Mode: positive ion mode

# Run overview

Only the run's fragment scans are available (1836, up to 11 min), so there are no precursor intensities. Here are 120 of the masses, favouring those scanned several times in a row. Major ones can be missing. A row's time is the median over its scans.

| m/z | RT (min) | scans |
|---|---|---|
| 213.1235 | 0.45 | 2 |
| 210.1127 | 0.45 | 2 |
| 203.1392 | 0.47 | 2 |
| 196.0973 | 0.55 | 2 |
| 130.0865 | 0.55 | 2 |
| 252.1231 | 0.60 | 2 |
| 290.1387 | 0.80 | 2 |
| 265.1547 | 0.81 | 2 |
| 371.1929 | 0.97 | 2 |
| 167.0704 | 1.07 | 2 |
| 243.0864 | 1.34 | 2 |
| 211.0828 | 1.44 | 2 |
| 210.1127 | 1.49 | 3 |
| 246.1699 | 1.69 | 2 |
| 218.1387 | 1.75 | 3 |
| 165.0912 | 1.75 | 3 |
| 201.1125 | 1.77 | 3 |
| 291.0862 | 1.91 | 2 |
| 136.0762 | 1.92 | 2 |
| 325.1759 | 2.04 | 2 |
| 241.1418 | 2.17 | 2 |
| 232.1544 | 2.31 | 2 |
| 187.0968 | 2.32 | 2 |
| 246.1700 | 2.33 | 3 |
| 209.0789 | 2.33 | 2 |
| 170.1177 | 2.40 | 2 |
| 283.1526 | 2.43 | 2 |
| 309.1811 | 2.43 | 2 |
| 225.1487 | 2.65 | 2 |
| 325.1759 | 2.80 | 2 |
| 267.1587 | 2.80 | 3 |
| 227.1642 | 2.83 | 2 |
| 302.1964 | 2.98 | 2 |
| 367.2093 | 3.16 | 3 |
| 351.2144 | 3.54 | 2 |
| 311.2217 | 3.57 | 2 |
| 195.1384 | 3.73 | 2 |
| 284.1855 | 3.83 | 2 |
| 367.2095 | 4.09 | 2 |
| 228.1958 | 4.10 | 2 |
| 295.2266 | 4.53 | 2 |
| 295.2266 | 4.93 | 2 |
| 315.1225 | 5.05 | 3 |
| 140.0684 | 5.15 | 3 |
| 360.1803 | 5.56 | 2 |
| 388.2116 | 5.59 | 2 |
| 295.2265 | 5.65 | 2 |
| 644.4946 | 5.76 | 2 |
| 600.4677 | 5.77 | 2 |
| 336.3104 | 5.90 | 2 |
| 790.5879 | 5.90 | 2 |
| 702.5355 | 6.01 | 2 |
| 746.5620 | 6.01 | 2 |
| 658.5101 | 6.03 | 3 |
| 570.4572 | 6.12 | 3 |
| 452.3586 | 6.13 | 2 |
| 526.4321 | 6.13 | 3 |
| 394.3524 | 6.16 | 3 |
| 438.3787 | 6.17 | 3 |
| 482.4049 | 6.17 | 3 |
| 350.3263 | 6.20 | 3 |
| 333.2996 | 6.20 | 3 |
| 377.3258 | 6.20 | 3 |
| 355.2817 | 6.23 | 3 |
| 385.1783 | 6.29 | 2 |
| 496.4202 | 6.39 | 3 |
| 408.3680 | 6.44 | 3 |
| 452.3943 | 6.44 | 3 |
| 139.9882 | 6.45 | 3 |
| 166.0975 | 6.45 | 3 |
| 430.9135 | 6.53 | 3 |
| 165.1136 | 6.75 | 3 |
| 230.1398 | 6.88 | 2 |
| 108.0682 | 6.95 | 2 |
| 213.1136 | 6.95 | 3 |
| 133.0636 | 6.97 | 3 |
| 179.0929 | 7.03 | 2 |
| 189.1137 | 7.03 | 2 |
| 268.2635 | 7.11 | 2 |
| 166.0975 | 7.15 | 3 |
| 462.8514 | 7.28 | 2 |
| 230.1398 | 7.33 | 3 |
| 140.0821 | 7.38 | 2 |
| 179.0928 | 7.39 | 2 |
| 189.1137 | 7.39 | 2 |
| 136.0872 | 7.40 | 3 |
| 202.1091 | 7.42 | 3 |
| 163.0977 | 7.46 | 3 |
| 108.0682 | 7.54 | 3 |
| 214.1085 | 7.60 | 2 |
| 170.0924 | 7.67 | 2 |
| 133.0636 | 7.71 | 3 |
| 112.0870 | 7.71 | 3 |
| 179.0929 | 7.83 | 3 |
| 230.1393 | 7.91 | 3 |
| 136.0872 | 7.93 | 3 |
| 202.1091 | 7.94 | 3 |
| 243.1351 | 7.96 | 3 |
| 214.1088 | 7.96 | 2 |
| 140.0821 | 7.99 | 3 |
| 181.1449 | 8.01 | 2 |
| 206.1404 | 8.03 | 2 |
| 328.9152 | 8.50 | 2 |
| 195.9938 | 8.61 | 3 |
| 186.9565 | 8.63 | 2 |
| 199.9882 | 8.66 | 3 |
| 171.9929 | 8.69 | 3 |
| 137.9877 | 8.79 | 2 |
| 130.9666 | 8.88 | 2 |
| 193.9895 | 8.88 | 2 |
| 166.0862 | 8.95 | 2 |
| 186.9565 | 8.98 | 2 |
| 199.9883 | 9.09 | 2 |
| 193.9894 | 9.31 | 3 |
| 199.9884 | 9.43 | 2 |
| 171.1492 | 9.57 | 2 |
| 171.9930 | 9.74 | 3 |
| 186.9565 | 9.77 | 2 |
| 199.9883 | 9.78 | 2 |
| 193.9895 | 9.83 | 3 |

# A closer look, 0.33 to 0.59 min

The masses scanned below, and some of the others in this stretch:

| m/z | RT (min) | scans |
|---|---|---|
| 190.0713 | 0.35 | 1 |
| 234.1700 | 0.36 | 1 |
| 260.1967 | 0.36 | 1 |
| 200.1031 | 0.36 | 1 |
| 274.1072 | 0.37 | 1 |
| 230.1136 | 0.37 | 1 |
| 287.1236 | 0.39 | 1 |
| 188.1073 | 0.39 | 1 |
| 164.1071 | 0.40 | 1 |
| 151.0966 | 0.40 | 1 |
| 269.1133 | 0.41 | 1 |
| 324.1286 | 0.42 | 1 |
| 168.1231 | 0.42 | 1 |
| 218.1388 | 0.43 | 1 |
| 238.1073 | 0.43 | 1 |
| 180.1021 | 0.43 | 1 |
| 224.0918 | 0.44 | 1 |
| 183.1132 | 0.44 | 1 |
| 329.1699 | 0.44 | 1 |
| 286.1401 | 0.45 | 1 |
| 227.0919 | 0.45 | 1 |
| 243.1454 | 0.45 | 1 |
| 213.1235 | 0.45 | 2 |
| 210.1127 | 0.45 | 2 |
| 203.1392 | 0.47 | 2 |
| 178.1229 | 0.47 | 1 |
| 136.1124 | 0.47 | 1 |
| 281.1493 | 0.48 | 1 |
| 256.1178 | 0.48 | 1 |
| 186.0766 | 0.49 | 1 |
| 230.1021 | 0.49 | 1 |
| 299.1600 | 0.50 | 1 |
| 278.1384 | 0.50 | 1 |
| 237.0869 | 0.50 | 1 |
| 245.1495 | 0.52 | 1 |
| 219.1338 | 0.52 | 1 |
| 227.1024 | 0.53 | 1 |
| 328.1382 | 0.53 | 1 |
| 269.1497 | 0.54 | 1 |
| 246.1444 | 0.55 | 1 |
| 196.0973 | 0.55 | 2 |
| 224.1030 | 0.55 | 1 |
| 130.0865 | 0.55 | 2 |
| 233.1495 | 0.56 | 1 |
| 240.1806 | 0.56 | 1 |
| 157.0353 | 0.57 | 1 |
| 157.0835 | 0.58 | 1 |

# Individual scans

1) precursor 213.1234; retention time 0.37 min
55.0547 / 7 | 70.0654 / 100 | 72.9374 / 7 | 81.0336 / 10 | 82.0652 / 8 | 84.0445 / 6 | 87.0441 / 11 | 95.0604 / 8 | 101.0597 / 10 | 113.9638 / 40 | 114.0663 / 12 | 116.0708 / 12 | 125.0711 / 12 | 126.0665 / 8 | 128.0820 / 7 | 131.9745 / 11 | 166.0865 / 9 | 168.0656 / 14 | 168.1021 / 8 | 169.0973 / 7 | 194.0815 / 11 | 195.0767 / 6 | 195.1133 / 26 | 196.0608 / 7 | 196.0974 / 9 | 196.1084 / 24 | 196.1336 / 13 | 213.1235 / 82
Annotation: Likely formula C10H16N2O3 ([M+H]+, ion C10H17N2O3+). Class: Carboxylic acids and derivatives.
Peaks: 55.0547: C4H7+ | 70.0654: C4H8N+ | 81.0336: C5H5O+ | 82.0652: C5H8N+ | 84.0445: C4H6NO+ | 87.0441: C4H7O2+ | 95.0604: C5H7N2+ | 101.0597: C5H9O2+ | 116.0708: C5H10NO2+ (loss of C5H7NO) | 125.0711: C6H9N2O+ (loss of C4H8O2) | 166.0865: C9H12NO2+ (loss of CH5NO) | 168.0656: C8H10NO3+ (loss of C2H7N) | 168.1021: C9H14NO2+ (loss of CH3NO) | 169.0973: C8H13N2O2+ (loss of C2H4O) | 195.1133: C10H15N2O2+ (loss of H2O) | 196.0974: C10H14NO3+ (loss of NH3) | 213.1235: C10H17N2O3+ precursor

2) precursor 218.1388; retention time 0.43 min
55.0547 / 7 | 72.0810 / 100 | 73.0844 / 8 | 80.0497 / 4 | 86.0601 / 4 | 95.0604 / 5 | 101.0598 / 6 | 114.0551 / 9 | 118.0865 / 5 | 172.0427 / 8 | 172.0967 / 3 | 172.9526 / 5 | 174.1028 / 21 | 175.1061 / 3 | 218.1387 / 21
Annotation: The ion is C10H20NO4+. Class: Carboxylic acids and derivatives.
Peaks: 55.0547: C4H7+ | 72.0810: C4H10N+ | 101.0598: C5H9O2+ | 114.0551: C5H8NO2+ | 118.0865: C5H12NO2+ | 218.1387: C10H20NO4+ precursor

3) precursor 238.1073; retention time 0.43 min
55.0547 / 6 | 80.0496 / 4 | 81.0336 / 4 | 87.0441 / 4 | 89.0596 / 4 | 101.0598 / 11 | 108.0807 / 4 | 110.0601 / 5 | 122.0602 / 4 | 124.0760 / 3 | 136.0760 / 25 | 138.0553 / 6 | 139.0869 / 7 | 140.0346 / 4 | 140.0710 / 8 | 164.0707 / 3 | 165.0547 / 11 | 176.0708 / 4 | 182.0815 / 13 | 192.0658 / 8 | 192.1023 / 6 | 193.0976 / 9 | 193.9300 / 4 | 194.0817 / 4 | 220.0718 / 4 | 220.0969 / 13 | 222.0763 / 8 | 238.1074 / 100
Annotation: The ion is C12H16NO4+. Class: Carboxylic acids and derivatives.
Peaks: 55.0547: C4H7+ | 80.0496: C5H6N+ | 81.0336: C5H5O+ | 87.0441: C4H7O2+ | 89.0596: C4H9O2+ | 101.0598: C5H9O2+ | 108.0807: C7H10N+ | 110.0601: C6H8NO+ | 122.0602: C7H8NO+ | 124.0760: C7H10NO+ | 136.0760: C8H10NO+ | 138.0553: C7H8NO2+ | 140.0346: C6H6NO3+ (loss of C6H10O) | 140.0710: C7H10NO2+ (loss of C5H6O2) | 164.0707: C9H10NO2+ (loss of C3H6O2) | 165.0547: C9H9O3+ (loss of C3H7NO) | 176.0708: C10H10NO2+ (loss of C2H6O2) | 182.0815: C9H12NO3+ (loss of C3H4O) | 192.0658: C10H10NO3+ (loss of C2H6O) | 192.1023: C11H14NO2+ (loss of CH2O2) | 194.0817: C10H12NO3+ (loss of C2H4O) | 220.0969: C12H14NO3+ (loss of H2O) | 222.0763: C11H12NO4+ (loss of CH4) | 238.1074: C12H16NO4+ precursor

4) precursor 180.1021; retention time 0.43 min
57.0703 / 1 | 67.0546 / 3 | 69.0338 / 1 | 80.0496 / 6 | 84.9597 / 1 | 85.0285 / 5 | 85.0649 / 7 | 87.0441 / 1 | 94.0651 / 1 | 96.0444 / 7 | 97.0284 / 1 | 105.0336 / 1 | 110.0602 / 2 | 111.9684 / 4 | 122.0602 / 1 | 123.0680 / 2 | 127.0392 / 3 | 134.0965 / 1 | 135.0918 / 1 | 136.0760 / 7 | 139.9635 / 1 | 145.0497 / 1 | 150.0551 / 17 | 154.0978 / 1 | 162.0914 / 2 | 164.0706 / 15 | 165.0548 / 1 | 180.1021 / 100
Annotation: The ion is C10H14NO2+.
Peaks: 57.0703: C4H9+ | 67.0546: C5H7+ | 69.0338: C4H5O+ | 80.0496: C5H6N+ | 85.0285: C4H5O2+ (loss of C6H9N) | 85.0649: C5H9O+ (loss of C5H5NO) | 87.0441: C4H7O2+ (loss of C6H7N) | 94.0651: C6H8N+ (loss of C4H6O2) | 96.0444: C5H6NO+ (loss of C5H8O) | 97.0284: C5H5O2+ (loss of C5H9N) | 105.0336: C7H5O+ (loss of C3H9NO) | 110.0602: C6H8NO+ (loss of C4H6O) | 122.0602: C7H8NO+ (loss of C3H6O) | 123.0680: C7H9NO+• | 134.0965: C9H12N+ (loss of CH2O2) | 136.0760: C8H10NO+ (loss of C2H4O) | 150.0551: C8H8NO2+ (loss of C2H6) | 162.0914: C10H12NO+ (loss of H2O) | 164.0706: C9H10NO2+ (loss of CH4) | 180.1021: C10H14NO2+ precursor

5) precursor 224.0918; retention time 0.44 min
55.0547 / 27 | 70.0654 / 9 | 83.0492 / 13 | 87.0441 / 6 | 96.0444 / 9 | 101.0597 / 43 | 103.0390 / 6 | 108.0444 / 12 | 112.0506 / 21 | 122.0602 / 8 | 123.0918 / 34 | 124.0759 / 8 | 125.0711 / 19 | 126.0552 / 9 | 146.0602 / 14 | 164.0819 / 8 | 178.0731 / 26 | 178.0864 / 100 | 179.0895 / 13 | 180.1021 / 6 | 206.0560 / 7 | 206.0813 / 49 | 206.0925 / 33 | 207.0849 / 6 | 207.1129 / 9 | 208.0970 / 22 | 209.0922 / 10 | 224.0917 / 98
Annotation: Likely formula C11H13NO4 ([M+H]+, ion C11H14NO4+).
Peaks: 55.0547: C4H7+ | 70.0654: C4H8N+ | 83.0492: C5H7O+ | 87.0441: C4H7O2+ | 96.0444: C5H6NO+ | 101.0597: C5H9O2+ | 103.0390: C4H7O3+ | 108.0444: C6H6NO+ | 122.0602: C7H8NO+ | 124.0759: C7H10NO+ | 126.0552: C6H8NO2+ (loss of C5H6O2) | 146.0602: C9H8NO+ (loss of C2H6O3) | 178.0864: C10H12NO2+ (loss of CH2O2) | 180.1021: C10H14NO2+ (loss of CO2) | 206.0813: C11H12NO3+ (loss of H2O) | 224.0917: C11H14NO4+ precursor

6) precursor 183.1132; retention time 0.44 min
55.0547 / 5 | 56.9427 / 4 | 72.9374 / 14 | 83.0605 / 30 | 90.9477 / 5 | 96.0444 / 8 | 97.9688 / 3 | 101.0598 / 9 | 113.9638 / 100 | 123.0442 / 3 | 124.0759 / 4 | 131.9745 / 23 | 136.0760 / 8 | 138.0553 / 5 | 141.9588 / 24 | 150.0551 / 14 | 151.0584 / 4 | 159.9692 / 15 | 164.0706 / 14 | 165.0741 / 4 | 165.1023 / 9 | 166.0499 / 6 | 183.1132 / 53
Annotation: Best ion formula, uncertain: C9H15N2O2+. This ion alone may not settle the call. Some main peaks are unassigned, so the spectrum may be mixed.

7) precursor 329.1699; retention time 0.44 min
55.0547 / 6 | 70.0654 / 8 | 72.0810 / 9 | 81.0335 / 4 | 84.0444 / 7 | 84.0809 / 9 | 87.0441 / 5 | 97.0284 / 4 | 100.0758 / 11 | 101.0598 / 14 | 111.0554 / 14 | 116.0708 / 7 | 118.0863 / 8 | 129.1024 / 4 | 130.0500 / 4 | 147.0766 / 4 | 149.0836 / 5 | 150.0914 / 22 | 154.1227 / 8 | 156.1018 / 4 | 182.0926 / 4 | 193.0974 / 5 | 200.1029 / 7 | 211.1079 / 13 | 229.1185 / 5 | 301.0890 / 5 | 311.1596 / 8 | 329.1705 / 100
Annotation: Formula candidates: C15H25N2O6+ 0.84. The first would be C15H24N2O6 as [M+H]+. Under C15H25N2O6+: peaks explained: 311.1596 C15H23N2O5+, 229.1185 C10H17N2O4+, 211.1079 C10H15N2O3+, 193.0974 C10H13N2O2+, 156.1018 C8H14NO2+, 154.1227 C9H16NO+, 150.0914 C9H12NO+, 147.0766 C5H11N2O3+, 130.0500 C5H8NO3+, 129.1024 C6H13N2O+, 118.0863 C5H12NO2+, 116.0708 C5H10NO2+, 111.0554 C5H7N2O+, 101.0598 C5H9O2+, 100.0758 C5H10NO+, 97.0284 C5H5O2+, 87.0441 C4H7O2+, 84.0809 C5H10N+, 84.0444 C4H6NO+, 81.0335 C5H5O+, 72.0810 C4H10N+, 70.0654 C4H8N+, 55.0547 C4H7+. Precursor loses H2O to 311.1596.

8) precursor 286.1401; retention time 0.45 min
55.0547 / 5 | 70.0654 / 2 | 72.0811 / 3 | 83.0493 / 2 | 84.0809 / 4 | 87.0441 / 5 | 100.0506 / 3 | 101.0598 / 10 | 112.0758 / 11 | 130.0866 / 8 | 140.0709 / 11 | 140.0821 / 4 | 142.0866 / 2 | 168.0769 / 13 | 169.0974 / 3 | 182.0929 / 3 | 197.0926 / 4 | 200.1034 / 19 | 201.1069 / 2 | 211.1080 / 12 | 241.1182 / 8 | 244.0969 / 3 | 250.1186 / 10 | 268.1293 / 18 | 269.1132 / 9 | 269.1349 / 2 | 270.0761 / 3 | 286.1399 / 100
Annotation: The ion is C12H20N3O5+.
Peaks: 55.0547: C4H7+ | 70.0654: C4H8N+ | 72.0811: C4H10N+ | 83.0493: C5H7O+ | 84.0809: C5H10N+ | 87.0441: C4H7O2+ | 100.0506: C3H6N3O+ | 101.0598: C5H9O2+ | 112.0758: C6H10NO+ | 130.0866: C6H12NO2+ | 140.0709: C7H10NO2+ | 140.0821: C6H10N3O+ | 142.0866: C7H12NO2+ | 168.0769: C7H10N3O2+ | 169.0974: C8H13N2O2+ | 182.0929: C8H12N3O2+ | 197.0926: C9H13N2O3+ (loss of C3H7NO2) | 200.1034: C8H14N3O3+ (loss of C4H6O2) | 211.1080: C10H15N2O3+ (loss of C2H5NO2) | 241.1182: C11H17N2O4+ (loss of CH3NO) | 250.1186: C12H16N3O3+ (loss of 2 H2O) | 268.1293: C12H18N3O4+ (loss of H2O) | 269.1132: C12H17N2O5+ (loss of NH3) | 286.1399: C12H20N3O5+ precursor

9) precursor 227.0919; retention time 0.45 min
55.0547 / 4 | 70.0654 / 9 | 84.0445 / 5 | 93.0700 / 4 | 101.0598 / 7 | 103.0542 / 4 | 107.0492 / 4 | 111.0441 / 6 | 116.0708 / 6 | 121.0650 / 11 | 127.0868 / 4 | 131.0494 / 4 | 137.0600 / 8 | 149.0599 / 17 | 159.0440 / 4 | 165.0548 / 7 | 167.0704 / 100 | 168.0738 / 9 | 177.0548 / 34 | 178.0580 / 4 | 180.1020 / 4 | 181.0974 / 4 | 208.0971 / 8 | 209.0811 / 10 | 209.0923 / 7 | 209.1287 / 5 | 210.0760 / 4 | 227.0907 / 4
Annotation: Likely formula C11H14O5 ([M+H]+, ion C11H15O5+).
Peaks: 101.0598: C5H9O2+ | 107.0492: C7H7O+ | 111.0441: C6H7O2+ | 121.0650: C8H9O+ | 131.0494: C9H7O+ | 137.0600: C8H9O2+ (loss of C3H6O3) | 149.0599: C9H9O2+ (loss of C2H6O3) | 159.0440: C10H7O2+ | 165.0548: C9H9O3+ (loss of C2H6O2) | 167.0704: C9H11O3+ (loss of C2H4O2) | 177.0548: C10H9O3+ | 209.0811: C11H13O4+ (loss of H2O) | 227.0907: C11H15O5+ precursor

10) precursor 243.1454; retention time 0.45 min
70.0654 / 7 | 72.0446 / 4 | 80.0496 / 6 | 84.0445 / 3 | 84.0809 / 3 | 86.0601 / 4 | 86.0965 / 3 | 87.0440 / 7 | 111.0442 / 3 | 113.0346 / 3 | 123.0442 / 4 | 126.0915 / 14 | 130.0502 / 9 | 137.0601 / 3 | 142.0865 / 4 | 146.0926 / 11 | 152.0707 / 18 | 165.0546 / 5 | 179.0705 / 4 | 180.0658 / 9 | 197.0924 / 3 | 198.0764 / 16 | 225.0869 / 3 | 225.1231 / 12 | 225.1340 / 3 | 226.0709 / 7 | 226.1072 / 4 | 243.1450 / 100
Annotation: Likely formula C10H18N4O3 ([M+H]+, ion C10H19N4O3+). This scan alone may not settle the call.
Peaks: 70.0654: C4H8N+ | 72.0446: C3H6NO+ | 80.0496: C5H6N+ | 84.0445: C4H6NO+ | 84.0809: C5H10N+ | 86.0601: C4H8NO+ | 86.0965: C5H12N+ | 87.0440: C4H7O2+ | 111.0442: C6H7O2+ | 113.0346: C4H5N2O2+ | 123.0442: C7H7O2+ | 126.0915: C7H12NO+ | 130.0502: C5H8NO3+ | 137.0601: C8H9O2+ | 142.0865: C7H12NO2+ | 146.0926: C5H12N3O2+ (loss of C5H7NO) | 152.0707: C8H10NO2+ (loss of C2H9N3O) | 197.0924: C9H13N2O3+ (loss of CH6N2) | 225.1340: C10H17N4O2+ (loss of H2O) | 243.1450: C10H19N4O3+ precursor

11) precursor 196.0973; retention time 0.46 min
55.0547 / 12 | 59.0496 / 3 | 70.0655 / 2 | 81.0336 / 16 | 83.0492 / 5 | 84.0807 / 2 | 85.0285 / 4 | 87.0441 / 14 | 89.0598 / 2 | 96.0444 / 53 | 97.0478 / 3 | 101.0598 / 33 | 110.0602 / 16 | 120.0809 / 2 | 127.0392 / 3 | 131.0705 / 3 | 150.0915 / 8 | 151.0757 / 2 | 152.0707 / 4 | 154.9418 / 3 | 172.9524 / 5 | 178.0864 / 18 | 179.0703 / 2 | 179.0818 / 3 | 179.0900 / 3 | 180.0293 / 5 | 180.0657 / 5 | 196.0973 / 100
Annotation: Likely formula C10H13NO3 ([M+H]+, ion C10H14NO3+).
Peaks: 55.0547: C4H7+ | 59.0496: C3H7O+ | 81.0336: C5H5O+ | 83.0492: C5H7O+ | 84.0807: C5H10N+ | 85.0285: C4H5O2+ | 87.0441: C4H7O2+ | 89.0598: C4H9O2+ | 96.0444: C5H6NO+ | 101.0598: C5H9O2+ (loss of C5H5NO) | 110.0602: C6H8NO+ (loss of C4H6O2) | 120.0809: C8H10N+ (loss of C2H4O3) | 127.0392: C6H7O3+ (loss of C4H7N) | 131.0705: C6H11O3+ (loss of C4H3N) | 150.0915: C9H12NO+ (loss of CH2O2) | 151.0757: C9H11O2+ (loss of CH3NO) | 152.0707: C8H10NO2+ (loss of C2H4O) | 178.0864: C10H12NO2+ (loss of H2O) | 179.0703: C10H11O3+ (loss of NH3) | 180.0657: C9H10NO3+ (loss of CH4) | 196.0973: C10H14NO3+ precursor

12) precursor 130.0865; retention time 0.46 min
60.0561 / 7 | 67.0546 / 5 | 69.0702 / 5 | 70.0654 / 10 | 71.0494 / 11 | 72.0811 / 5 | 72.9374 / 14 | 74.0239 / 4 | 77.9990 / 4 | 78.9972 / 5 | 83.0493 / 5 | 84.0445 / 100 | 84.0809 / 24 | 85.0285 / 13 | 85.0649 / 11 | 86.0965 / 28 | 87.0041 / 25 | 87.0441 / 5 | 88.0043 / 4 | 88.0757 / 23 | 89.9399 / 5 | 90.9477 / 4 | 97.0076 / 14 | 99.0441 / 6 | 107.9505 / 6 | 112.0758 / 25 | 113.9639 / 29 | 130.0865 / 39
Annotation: Likely formula C6H11NO2 ([M+H]+, ion C6H12NO2+).
Peaks: 67.0546: C5H7+ (loss of CH5NO2) | 69.0702: C5H9+ (loss of CH3NO2) | 70.0654: C4H8N+ (loss of C2H4O2) | 71.0494: C4H7O+ (loss of C2H5NO) | 72.0811: C4H10N+ (loss of C2H2O2) | 74.0239: C2H4NO2+ (loss of C4H8) | 83.0493: C5H7O+ (loss of CH5NO) | 84.0445: C4H6NO+ (loss of C2H6O) | 84.0809: C5H10N+ (loss of CH2O2) | 85.0285: C4H5O2+ (loss of C2H7N) | 85.0649: C5H9O+ (loss of CH3NO) | 86.0965: C5H12N+ (loss of CO2) | 87.0441: C4H7O2+ (loss of C2H5N) | 88.0757: C4H10NO+ (loss of C2H2O) | 99.0441: C5H7O2+ (loss of CH5N) | 112.0758: C6H10NO+ (loss of H2O) | 130.0865: C6H12NO2+ precursor

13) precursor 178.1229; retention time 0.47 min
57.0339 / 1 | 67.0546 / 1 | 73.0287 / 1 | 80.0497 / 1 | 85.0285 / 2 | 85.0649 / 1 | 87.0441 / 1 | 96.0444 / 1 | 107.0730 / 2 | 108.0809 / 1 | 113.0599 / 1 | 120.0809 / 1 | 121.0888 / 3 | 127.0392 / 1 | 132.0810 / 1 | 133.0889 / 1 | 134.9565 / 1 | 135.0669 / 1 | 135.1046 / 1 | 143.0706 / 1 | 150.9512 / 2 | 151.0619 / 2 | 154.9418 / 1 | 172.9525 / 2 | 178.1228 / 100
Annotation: Likely formula C11H15NO ([M+H]+, ion C11H16NO+).
Candidates for C11H15NO [M+H]+, with the chance of each: 1-(3-ethyl-6,7-dihydro-5H-pyrrolizin-1-yl)ethanone, CCc1cc(C(C)=O)c2n1CCC2 0.06 | N-(2-ethyl-6-methylphenyl)acetamide, CCc1cccc(C)c1NC(C)=O 0.04 | CCC(=O)c1cc(C)c2n1CCC2 0.04 | something else 0.86
Peaks: 57.0339: C3H5O+ | 67.0546: C5H7+ | 80.0497: C5H6N+ (loss of C6H10O) | 85.0649: C5H9O+ (loss of C6H7N) | 96.0444: C5H6NO+ (loss of C6H10) | 107.0730: C7H9N+• | 108.0809: C7H10N+ (loss of C4H6O) | 120.0809: C8H10N+ (loss of C3H6O) | 121.0888: C8H11N+• | 132.0810: C9H10N+ (loss of C2H6O) | 133.0889: C9H11N+• | 135.1046: C9H13N+• | 178.1228: C11H16NO+ precursor

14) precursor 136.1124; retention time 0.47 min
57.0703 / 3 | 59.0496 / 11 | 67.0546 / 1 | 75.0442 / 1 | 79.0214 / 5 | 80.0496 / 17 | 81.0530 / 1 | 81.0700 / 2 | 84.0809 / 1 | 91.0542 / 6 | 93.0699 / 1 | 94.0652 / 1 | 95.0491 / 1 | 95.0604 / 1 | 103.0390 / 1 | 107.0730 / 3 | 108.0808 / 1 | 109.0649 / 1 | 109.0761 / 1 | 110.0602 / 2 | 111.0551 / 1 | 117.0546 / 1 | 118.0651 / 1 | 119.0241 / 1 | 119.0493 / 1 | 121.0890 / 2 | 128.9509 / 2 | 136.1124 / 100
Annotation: The ion is C9H14N+.
Peaks: 57.0703: C4H9+ (loss of C5H5N) | 67.0546: C5H7+ (loss of C4H7N) | 80.0496: C5H6N+ (loss of C4H8) | 81.0700: C6H9+ (loss of C3H5N) | 84.0809: C5H10N+ (loss of C4H4) | 91.0542: C7H7+ (loss of C2H7N) | 93.0699: C7H9+ (loss of C2H5N) | 94.0652: C6H8N+ (loss of C3H6) | 107.0730: C7H9N+• | 108.0808: C7H10N+ (loss of C2H4) | 121.0890: C8H11N+• | 136.1124: C9H14N+ precursor

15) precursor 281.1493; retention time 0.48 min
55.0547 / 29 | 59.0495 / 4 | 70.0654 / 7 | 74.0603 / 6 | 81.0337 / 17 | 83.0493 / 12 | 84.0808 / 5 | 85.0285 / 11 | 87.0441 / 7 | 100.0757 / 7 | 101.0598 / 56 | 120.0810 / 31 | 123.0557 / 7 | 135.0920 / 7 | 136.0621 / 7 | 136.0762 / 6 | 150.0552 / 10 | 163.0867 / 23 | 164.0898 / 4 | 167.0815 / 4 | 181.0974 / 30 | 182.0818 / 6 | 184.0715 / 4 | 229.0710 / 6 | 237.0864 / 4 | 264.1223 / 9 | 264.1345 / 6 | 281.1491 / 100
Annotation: Likely formula C14H20N2O4 ([M+H]+, ion C14H21N2O4+). This scan alone may not settle the call.
Candidates for C14H20N2O4 [M+H]+, with the chance of each: Val-Tyr, CC(C)C(N)C(=O)NC(Cc1ccc(O)cc1)C(=O)O 0.16 | Tyrosyl-Valine, CC(C)C(NC(=O)C(N)Cc1ccc(O)cc1)C(=O)O 0.08 | something else 0.76
Peaks: 55.0547: C4H7+ | 59.0495: C3H7O+ | 70.0654: C4H8N+ | 74.0603: C3H8NO+ | 81.0337: C5H5O+ | 83.0493: C5H7O+ | 84.0808: C5H10N+ | 85.0285: C4H5O2+ | 87.0441: C4H7O2+ | 100.0757: C5H10NO+ | 101.0598: C5H9O2+ | 120.0810: C8H10N+ | 123.0557: C6H7N2O+ | 135.0920: C8H11N2+ | 136.0762: C8H10NO+ | 150.0552: C8H8NO2+ | 163.0867: C9H11N2O+ | 167.0815: C8H11N2O2+ | 181.0974: C9H13N2O2+ | 182.0818: C9H12NO3+ (loss of C5H9NO) | 237.0864: C11H13N2O4+ (loss of C3H8) | 264.1223: C14H18NO4+ (loss of NH3) | 281.1491: C14H21N2O4+ precursor

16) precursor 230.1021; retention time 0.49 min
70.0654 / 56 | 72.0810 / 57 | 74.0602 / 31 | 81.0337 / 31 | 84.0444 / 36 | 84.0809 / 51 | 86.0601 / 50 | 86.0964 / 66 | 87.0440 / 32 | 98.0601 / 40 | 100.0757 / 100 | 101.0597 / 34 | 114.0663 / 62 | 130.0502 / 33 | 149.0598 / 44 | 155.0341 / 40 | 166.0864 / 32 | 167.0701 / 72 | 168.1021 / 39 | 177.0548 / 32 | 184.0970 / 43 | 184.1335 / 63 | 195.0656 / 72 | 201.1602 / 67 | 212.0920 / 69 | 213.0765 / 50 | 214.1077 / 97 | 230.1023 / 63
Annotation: Likely formula C10H15NO5 ([M+H]+, ion C10H16NO5+).
Peaks: 70.0654: C4H8N+ | 72.0810: C4H10N+ | 74.0602: C3H8NO+ | 81.0337: C5H5O+ | 84.0444: C4H6NO+ | 84.0809: C5H10N+ | 86.0601: C4H8NO+ | 86.0964: C5H12N+ | 87.0440: C4H7O2+ | 98.0601: C5H8NO+ | 100.0757: C5H10NO+ | 101.0597: C5H9O2+ | 130.0502: C5H8NO3+ | 149.0598: C9H9O2+ | 155.0341: C7H7O4+ (loss of C3H9NO) | 166.0864: C9H12NO2+ (loss of CH2O2 + H2O) | 167.0701: C9H11O3+ (loss of CH5NO2) | 168.1021: C9H14NO2+ (loss of CH2O3) | 177.0548: C10H9O3+ (loss of 2 H2O + NH3) | 184.0970: C9H14NO3+ (loss of CH2O2) | 195.0656: C10H11O4+ (loss of H2O + NH3) | 212.0920: C10H14NO4+ (loss of H2O) | 213.0765: C10H13O5+ (loss of NH3) | 230.1023: C10H16NO5+ precursor

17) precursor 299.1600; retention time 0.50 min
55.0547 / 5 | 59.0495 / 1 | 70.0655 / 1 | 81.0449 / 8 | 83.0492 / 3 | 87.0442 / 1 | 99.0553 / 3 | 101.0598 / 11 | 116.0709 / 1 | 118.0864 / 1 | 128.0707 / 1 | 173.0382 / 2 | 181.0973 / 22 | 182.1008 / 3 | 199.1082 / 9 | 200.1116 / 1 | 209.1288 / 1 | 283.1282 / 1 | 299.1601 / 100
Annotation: Best ion formula, uncertain: C14H23N2O5+. This ion alone may not settle the call.
Peaks: 55.0547: C4H7+ | 59.0495: C3H7O+ | 81.0449: C4H5N2+ | 83.0492: C5H7O+ | 99.0553: C4H7N2O+ | 101.0598: C5H9O2+ | 118.0864: C5H12NO2+ | 181.0973: C9H13N2O2+ | 199.1082: C9H15N2O3+ | 209.1288: C11H17N2O2+ (loss of C3H6O3) | 283.1282: C13H19N2O5+ (loss of CH4) | 299.1601: C14H23N2O5+ precursor

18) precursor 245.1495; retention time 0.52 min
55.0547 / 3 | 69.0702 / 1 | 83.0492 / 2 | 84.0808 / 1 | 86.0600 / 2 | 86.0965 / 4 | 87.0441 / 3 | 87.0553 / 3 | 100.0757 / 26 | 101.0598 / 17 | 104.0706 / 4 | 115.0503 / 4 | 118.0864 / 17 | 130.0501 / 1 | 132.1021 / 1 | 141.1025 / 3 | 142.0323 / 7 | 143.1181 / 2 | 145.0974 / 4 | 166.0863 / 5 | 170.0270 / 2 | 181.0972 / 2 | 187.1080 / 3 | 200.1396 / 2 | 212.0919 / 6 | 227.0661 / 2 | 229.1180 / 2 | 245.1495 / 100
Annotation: The ion is C11H21N2O4+.
Peaks: 55.0547: C4H7+ | 69.0702: C5H9+ | 83.0492: C5H7O+ | 86.0600: C4H8NO+ | 86.0965: C5H12N+ | 87.0441: C4H7O2+ | 87.0553: C3H7N2O+ | 100.0757: C5H10NO+ | 101.0598: C5H9O2+ | 104.0706: C4H10NO2+ | 115.0503: C4H7N2O2+ | 118.0864: C5H12NO2+ | 130.0501: C5H8NO3+ | 132.1021: C6H14NO2+ | 141.1025: C7H13N2O+ | 143.1181: C7H15N2O+ | 145.0974: C6H13N2O2+ | 166.0863: C9H12NO2+ | 181.0972: C9H13N2O2+ | 187.1080: C8H15N2O3+ (loss of C3H6O) | 229.1180: C10H17N2O4+ (loss of CH4) | 245.1495: C11H21N2O4+ precursor

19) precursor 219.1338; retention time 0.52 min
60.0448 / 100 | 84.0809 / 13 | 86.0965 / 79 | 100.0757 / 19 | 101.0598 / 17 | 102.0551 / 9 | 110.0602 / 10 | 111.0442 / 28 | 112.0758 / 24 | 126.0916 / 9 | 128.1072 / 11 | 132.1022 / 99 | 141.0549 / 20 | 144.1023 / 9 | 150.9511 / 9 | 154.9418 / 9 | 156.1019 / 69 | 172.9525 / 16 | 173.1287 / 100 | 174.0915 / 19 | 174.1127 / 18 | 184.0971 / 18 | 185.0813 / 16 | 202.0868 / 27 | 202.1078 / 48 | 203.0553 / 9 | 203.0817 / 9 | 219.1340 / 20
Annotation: Likely formula C9H18N2O4 ([M+H]+, ion C9H19N2O4+). Class: Carboxylic acids and derivatives.
Candidates for C9H18N2O4 [M+H]+, with the chance of each: Ser-Ile, CCC(C)C(NC(=O)C(N)CO)C(=O)O 0.06 | Serylleucine, CC(C)CC(NC(=O)C(N)CO)C(=O)O 0.05 | something else 0.89
Peaks: 60.0448: C2H6NO+ | 84.0809: C5H10N+ | 86.0965: C5H12N+ | 100.0757: C5H10NO+ | 101.0598: C5H9O2+ | 102.0551: C4H8NO2+ | 110.0602: C6H8NO+ | 111.0442: C6H7O2+ | 112.0758: C6H10NO+ | 126.0916: C7H12NO+ (loss of C2H7NO3) | 128.1072: C7H14NO+ (loss of C2H5NO3) | 132.1022: C6H14NO2+ (loss of C3H5NO2) | 141.0549: C7H9O3+ | 144.1023: C7H14NO2+ (loss of C2H5NO2) | 156.1019: C8H14NO2+ (loss of CH5NO2) | 173.1287: C8H17N2O2+ (loss of CH2O2) | 174.1127: C8H16NO3+ (loss of CH3NO) | 184.0971: C9H14NO3+ (loss of H2O + NH3) | 202.1078: C9H16NO4+ (loss of NH3) | 219.1340: C9H19N2O4+ precursor

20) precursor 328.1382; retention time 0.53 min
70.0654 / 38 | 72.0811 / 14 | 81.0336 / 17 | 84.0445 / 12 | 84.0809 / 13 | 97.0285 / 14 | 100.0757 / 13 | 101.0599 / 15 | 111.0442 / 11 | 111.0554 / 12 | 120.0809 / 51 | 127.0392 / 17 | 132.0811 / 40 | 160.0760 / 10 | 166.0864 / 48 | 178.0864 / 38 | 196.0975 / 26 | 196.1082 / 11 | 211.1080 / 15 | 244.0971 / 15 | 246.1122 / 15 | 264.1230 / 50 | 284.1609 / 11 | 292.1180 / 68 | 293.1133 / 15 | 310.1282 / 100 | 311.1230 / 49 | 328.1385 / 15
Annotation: Likely formula C15H21NO7 ([M+H]+, ion C15H22NO7+).
Peaks: 70.0654: C4H8N+ | 72.0811: C4H10N+ | 81.0336: C5H5O+ | 84.0445: C4H6NO+ | 84.0809: C5H10N+ | 97.0285: C5H5O2+ | 100.0757: C5H10NO+ | 101.0599: C5H9O2+ | 111.0442: C6H7O2+ | 120.0809: C8H10N+ | 127.0392: C6H7O3+ | 132.0811: C9H10N+ | 160.0760: C10H10NO+ | 166.0864: C9H12NO2+ | 178.0864: C10H12NO2+ | 196.0975: C10H14NO3+ | 244.0971: C14H14NO3+ | 246.1122: C14H16NO3+ | 264.1230: C14H18NO4+ (loss of CH2O2 + H2O) | 292.1180: C15H18NO5+ (loss of 2 H2O) | 310.1282: C15H20NO6+ (loss of H2O) | 328.1385: C15H22NO7+ precursor

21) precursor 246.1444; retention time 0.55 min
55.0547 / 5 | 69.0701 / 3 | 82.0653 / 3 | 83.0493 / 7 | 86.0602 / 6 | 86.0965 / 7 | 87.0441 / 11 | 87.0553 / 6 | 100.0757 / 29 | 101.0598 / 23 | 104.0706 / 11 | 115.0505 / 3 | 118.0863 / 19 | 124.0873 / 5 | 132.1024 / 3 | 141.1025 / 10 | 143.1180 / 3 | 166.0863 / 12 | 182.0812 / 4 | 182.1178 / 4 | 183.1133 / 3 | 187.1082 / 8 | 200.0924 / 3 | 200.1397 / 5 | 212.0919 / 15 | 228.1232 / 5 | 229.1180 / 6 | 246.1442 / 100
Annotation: Likely formula C10H19N3O4 ([M+H]+, ion C10H20N3O4+). Class: Carboxylic acids and derivatives.
Candidates for C10H19N3O4 [M+H]+, with the chance of each: Asparaginyl-Isoleucine, CCC(C)C(NC(=O)C(N)CC(N)=O)C(=O)O 0.06 | Asn-Leu, CC(C)CC(NC(=O)C(N)CC(N)=O)C(=O)O 0.05 | something else 0.89
Peaks: 55.0547: C4H7+ | 69.0701: C5H9+ | 82.0653: C5H8N+ | 83.0493: C5H7O+ | 86.0602: C4H8NO+ | 86.0965: C5H12N+ | 87.0441: C4H7O2+ | 87.0553: C3H7N2O+ | 100.0757: C5H10NO+ | 101.0598: C5H9O2+ | 104.0706: C4H10NO2+ | 115.0505: C4H7N2O2+ | 118.0863: C5H12NO2+ | 124.0873: C6H10N3+ | 132.1024: C6H14NO2+ | 141.1025: C7H13N2O+ | 143.1180: C7H15N2O+ | 166.0863: C9H12NO2+ | 182.0812: C9H12NO3+ | 183.1133: C9H15N2O2+ (loss of CH5NO2) | 187.1082: C8H15N2O3+ (loss of C2H5NO) | 200.0924: C9H14NO4+ (loss of CH6N2) | 200.1397: C9H18N3O2+ (loss of CH2O2) | 229.1180: C10H17N2O4+ (loss of NH3) | 246.1442: C10H20N3O4+ precursor

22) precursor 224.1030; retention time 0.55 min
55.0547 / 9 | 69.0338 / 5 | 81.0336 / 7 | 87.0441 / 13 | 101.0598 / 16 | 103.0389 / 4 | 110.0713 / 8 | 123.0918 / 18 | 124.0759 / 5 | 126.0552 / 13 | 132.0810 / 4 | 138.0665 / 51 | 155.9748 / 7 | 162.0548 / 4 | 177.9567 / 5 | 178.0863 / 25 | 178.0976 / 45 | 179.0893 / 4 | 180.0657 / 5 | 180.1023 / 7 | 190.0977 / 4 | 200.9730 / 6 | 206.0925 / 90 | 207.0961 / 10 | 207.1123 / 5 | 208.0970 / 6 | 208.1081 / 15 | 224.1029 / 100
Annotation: The ion is C10H14N3O3+.
Peaks: 55.0547: C4H7+ | 69.0338: C4H5O+ | 81.0336: C5H5O+ | 87.0441: C4H7O2+ | 101.0598: C5H9O2+ | 103.0389: C4H7O3+ | 110.0713: C5H8N3+ | 123.0918: C7H11N2+ | 124.0759: C7H10NO+ | 126.0552: C6H8NO2+ (loss of C4H6N2O) | 132.0810: C9H10N+ (loss of CH4N2O3) | 138.0665: C6H8N3O+ (loss of C4H6O2) | 162.0548: C9H8NO2+ (loss of CH6N2O) | 178.0976: C9H12N3O+ (loss of CH2O2) | 180.0657: C9H10NO3+ (loss of CH4N2) | 206.0925: C10H12N3O2+ (loss of H2O) | 224.1029: C10H14N3O3+ precursor

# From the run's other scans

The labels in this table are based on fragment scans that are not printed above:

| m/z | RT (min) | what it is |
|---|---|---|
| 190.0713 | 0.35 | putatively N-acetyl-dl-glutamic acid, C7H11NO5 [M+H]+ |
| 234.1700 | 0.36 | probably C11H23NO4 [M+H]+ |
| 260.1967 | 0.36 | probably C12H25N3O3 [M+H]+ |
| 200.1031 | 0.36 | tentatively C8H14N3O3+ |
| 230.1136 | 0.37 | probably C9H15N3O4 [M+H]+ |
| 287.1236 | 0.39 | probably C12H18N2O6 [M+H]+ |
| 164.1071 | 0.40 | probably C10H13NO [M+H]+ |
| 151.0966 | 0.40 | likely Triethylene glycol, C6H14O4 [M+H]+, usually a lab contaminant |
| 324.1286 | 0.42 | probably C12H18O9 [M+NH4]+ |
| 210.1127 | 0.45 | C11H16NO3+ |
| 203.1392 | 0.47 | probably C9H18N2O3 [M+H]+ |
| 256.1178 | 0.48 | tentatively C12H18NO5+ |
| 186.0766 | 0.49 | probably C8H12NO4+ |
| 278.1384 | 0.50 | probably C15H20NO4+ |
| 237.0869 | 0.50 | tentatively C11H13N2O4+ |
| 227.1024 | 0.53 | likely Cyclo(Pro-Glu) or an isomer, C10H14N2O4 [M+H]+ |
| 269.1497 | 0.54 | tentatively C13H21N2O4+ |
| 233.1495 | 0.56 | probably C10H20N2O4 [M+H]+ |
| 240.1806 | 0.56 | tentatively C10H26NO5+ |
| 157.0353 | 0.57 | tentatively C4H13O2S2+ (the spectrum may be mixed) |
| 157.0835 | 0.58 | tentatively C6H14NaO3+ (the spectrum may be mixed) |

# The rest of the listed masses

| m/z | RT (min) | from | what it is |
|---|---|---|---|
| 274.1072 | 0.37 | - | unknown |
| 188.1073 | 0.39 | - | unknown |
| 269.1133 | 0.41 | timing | probably [M+H-H2O]+ of the molecule that gives 287.1236 (C12H18N2O6) |
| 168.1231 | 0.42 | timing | probably [M+NH4]+ of the molecule that gives 151.0966 (likely Triethylene glycol), usually a lab contaminant |
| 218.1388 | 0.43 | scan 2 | C10H20NO4+ |
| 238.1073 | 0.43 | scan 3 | C12H16NO4+ |
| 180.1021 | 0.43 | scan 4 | C10H14NO2+ |
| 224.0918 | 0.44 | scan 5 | probably C11H13NO4 [M+H]+ |
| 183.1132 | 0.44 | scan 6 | tentatively C9H15N2O2+ (the spectrum may be mixed) |
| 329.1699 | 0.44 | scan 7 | unknown |
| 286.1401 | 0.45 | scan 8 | C12H20N3O5+ |
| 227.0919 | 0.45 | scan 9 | probably C11H14O5 [M+H]+ |
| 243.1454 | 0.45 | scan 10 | probably C10H18N4O3 [M+H]+ |
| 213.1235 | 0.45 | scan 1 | probably C10H16N2O3 [M+H]+ |
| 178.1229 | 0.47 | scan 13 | probably C11H15NO [M+H]+ |
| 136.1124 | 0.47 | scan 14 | C9H14N+ |
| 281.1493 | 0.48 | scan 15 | probably C14H20N2O4 [M+H]+ |
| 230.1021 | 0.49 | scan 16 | probably C10H15NO5 [M+H]+ |
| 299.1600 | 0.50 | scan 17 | tentatively C14H23N2O5+ |
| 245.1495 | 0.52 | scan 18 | C11H21N2O4+ |
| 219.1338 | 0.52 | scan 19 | probably C9H18N2O4 [M+H]+ |
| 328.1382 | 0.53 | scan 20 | probably C15H21NO7 [M+H]+ |
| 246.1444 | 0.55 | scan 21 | probably C10H19N3O4 [M+H]+ |
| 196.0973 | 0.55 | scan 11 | probably C10H13NO3 [M+H]+ |
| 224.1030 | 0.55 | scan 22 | C10H14N3O3+ |
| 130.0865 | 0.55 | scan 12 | probably C6H11NO2 [M+H]+ |

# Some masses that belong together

- At 0.39 min, 2 masses probably come from one molecule, C12H18N2O6: 287.1236 [M+H]+ and 269.1133 [M+H-H2O]+.
- At 0.40 min, 2 masses probably come from one molecule, likely Triethylene glycol (C6H14O4), usually a lab contaminant: 151.0966 [M+H]+ and 168.1231 [M+NH4]+.